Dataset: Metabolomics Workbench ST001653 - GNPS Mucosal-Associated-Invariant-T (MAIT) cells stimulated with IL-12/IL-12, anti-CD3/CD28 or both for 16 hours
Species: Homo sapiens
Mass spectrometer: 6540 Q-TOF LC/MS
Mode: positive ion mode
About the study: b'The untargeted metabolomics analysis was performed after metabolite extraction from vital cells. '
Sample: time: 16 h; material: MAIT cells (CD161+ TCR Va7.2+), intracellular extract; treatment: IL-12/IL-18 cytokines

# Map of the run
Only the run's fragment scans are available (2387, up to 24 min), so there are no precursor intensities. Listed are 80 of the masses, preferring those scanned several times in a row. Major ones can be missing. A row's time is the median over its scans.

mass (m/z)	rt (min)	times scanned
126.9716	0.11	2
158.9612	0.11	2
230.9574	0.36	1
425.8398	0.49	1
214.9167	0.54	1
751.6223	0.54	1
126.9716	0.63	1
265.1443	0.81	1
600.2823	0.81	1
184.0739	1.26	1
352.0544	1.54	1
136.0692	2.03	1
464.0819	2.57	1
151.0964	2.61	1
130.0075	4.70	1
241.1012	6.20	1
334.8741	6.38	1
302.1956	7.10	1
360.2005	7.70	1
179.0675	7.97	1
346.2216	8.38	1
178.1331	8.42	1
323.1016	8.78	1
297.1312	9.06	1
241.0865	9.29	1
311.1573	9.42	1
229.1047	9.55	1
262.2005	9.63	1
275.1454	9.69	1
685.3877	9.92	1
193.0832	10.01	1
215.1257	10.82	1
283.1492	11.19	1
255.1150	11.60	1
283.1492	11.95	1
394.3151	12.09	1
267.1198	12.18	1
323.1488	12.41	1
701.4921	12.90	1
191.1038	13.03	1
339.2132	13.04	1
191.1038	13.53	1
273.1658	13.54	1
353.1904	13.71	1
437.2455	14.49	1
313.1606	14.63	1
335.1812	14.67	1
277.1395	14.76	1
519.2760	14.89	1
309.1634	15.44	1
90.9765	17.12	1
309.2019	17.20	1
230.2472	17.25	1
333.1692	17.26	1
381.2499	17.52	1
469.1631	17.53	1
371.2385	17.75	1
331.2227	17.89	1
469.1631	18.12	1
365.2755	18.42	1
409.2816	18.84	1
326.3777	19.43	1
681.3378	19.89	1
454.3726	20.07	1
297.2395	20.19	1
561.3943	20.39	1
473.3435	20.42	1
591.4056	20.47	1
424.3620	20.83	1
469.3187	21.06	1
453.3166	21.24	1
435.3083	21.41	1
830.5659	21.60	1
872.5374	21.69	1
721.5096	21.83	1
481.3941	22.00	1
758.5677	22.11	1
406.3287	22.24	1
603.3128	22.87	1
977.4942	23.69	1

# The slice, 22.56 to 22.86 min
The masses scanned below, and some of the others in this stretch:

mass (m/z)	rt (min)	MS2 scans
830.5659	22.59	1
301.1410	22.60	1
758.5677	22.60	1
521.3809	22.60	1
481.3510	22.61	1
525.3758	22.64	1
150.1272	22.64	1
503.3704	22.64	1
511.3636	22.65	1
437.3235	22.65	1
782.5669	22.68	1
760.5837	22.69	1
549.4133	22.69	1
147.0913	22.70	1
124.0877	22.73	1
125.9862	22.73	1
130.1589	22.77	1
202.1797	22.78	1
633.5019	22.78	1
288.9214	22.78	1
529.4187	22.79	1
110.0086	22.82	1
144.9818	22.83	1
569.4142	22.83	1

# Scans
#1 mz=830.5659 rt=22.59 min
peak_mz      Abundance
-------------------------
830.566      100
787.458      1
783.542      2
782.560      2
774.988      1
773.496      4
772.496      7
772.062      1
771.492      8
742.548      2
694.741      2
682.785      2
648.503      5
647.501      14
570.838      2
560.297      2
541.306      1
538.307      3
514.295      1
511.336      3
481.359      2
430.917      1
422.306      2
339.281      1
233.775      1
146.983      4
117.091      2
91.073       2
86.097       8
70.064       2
Probably PC 38:5, C46H82NO8P, as [M+Na]+. (p = 0.74).
Annotated peaks:
70.064 C4H8N+
86.097 C5H12N+
117.091 C6H13O2+
146.983 C4H4O4P+
422.306 C28H40NO2+
514.295 C26H45NO7P+
538.307 C29H47O7P+•
541.306 C30H47NaO5P+
771.492 C43H73NaO8P+ (loss of C3H9N)
772.496 C43H74NaO8P+•
773.496 C42H73NNaO8P+•
830.566 C46H82NNaO8P+ precursor

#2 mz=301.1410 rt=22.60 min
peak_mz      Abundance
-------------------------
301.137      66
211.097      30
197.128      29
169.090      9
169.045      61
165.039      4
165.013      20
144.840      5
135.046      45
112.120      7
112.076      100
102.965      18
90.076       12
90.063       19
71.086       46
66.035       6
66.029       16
Unknown.

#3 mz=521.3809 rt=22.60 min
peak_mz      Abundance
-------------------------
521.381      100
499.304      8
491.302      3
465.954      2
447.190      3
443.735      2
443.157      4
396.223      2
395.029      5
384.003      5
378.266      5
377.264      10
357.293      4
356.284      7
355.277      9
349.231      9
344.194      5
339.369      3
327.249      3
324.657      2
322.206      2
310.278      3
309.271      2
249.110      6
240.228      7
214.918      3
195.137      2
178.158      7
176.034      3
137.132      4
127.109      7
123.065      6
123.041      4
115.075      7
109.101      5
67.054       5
Best ion formula, uncertain: C29H54NaO6+.

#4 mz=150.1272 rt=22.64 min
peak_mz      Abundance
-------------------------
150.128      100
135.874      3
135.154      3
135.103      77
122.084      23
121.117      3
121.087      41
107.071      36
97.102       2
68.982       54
Best ion formula, uncertain: C10H16N+.

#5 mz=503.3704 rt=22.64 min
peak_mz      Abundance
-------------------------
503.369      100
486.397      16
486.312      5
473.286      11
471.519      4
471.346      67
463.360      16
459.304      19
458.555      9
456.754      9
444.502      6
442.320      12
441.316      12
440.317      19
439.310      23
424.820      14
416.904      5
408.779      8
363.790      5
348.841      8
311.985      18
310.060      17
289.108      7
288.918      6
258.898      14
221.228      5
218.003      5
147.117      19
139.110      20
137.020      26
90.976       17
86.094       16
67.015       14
Neutral losses: CH4O to 471.346.

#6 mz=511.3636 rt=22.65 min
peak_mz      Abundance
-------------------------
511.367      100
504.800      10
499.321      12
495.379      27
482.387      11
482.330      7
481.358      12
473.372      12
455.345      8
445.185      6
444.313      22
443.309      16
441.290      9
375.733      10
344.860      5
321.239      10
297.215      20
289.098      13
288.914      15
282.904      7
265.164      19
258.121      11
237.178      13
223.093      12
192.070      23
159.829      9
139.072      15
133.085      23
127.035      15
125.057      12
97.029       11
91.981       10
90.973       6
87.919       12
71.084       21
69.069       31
Unassigned.

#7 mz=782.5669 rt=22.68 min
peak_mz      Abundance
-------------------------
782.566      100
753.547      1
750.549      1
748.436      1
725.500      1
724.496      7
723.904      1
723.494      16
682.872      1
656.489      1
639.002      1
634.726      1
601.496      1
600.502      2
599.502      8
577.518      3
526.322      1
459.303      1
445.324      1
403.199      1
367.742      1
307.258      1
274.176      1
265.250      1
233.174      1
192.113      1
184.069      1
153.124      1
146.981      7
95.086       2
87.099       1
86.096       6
Probably PC 34:1, C42H82NO8P, as [M+Na]+. (p = 0.75).
Annotated peaks:
86.096 C5H12N+
95.086 C7H11+
146.981 C2H5NaO4P+
233.174 C12H25O4+
274.176 C15H25NNaO2+
723.494 C39H73NaO8P+ (loss of C3H9N)
782.566 C42H82NNaO8P+ precursor

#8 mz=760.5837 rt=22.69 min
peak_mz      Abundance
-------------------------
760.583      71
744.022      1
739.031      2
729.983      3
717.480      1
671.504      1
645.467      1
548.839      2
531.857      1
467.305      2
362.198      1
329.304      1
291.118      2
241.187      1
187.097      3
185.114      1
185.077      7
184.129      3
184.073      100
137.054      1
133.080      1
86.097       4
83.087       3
Comes out with scan 7, and the two masses fit one molecule, C42H82NO8P, as [M+Na]+ there and [M+H]+ here. Lipid: PC 34:1 (C42H82NO8P, [M+H]+).
Annotated peaks:
86.097 C5H12N+
184.073 C5H15NO4P+
760.583 C42H83NO8P+ precursor

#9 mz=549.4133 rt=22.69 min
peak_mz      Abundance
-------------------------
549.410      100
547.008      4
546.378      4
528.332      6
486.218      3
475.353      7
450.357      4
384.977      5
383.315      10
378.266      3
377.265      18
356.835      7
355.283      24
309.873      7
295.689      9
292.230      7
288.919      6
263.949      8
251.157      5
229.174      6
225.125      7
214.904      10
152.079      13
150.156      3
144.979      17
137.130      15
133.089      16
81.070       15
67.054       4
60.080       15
Unknown.

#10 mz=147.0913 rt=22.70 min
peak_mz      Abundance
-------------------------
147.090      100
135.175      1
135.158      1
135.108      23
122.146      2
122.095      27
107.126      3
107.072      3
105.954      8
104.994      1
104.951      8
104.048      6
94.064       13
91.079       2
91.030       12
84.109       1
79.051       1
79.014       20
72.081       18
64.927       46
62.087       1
Best ion formula, uncertain: C9H11N2+. This scan alone may not settle the call.

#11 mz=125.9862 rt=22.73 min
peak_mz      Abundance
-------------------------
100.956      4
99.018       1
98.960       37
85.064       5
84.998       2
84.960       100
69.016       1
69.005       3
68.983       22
Likely inorganic or metal-containing ion. (p = 0.80)

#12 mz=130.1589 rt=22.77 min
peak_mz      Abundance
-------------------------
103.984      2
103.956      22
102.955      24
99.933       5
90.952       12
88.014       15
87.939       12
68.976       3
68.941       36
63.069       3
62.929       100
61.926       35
Best ion formula, uncertain: C8H20N+. This scan alone may not settle the call. Much of the strong signal is not assigned to this ion.

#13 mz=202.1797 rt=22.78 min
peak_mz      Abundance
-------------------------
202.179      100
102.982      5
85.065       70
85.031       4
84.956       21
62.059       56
Likely formula C11H23NO2 ([M+H]+, ion C11H24NO2+). (p = 0.86).
Candidates for C11H23NO2 [M+H]+, with the chance of each:
4-Hydroxy-1-(2-hydroxyethyl)-2,2,6,6-tetramethylpiperidine, CC1(C)CC(O)CC(C)(C)N1CCO: 0.28
other: 0.72
Annotated peaks:
62.059 C2H8NO+ (loss of C9H16O)
85.065 C5H9O+ (loss of C6H15NO)
202.179 C11H24NO2+ precursor

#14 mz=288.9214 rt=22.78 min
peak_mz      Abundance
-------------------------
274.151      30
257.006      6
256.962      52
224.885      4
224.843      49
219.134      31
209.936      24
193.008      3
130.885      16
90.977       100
Likely inorganic or metal-containing ion. (p = 0.65)

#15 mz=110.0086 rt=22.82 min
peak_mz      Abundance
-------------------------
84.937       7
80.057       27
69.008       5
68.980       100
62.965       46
Likely inorganic or metal-containing ion. (p = 0.65)

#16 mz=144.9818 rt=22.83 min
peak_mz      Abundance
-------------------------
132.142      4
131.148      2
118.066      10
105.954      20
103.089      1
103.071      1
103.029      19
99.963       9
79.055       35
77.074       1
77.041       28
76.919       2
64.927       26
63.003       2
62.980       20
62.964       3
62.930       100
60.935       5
Likely inorganic or metal-containing ion. (p = 0.80)

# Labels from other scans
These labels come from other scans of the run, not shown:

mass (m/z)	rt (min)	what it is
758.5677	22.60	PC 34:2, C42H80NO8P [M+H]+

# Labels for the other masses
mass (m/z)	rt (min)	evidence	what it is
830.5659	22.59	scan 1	likely PC 38:5, C46H82NO8P [M+Na]+
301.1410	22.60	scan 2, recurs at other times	unlabelled (perhaps background, or a peak's tail)
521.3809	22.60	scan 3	tentatively C29H54NaO6+
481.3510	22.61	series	likely an ethoxylated polymer, one of a series 44.026 Da apart in neutral mass
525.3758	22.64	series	likely an ethoxylated polymer, one of a series 44.026 Da apart in neutral mass
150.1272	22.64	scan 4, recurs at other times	tentatively C10H16N+ (perhaps background, or a peak's tail)
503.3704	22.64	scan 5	unlabelled
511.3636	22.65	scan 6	unlabelled
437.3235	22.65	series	likely an ethoxylated polymer, one of a series 44.026 Da apart in neutral mass
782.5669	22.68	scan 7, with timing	probably [M+Na]+ of the molecule that gives 760.5837 (PC 34:1)
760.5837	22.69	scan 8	PC 34:1, C42H82NO8P [M+H]+
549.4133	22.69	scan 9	unlabelled
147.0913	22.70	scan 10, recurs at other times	tentatively C9H11N2+ (perhaps background, or a peak's tail)
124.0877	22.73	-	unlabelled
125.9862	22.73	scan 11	probably an inorganic or metal-containing ion
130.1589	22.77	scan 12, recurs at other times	tentatively C8H20N+ (the spectrum may be mixed) (perhaps background, or a peak's tail)
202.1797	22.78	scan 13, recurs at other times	probably C11H23NO2 [M+H]+ (perhaps background, or a peak's tail)
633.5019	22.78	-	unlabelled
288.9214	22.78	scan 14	probably an inorganic or metal-containing ion
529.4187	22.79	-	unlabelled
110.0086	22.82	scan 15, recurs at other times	probably an inorganic or metal-containing ion (perhaps background, or a peak's tail)
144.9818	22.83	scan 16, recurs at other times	probably an inorganic or metal-containing ion (perhaps background, or a peak's tail)
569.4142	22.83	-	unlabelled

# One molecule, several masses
- At 22.69 min, 2 masses probably come from one molecule, PC 34:1 (C42H82NO8P): 760.5837 [M+H]+ and 782.5669 [M+Na]+.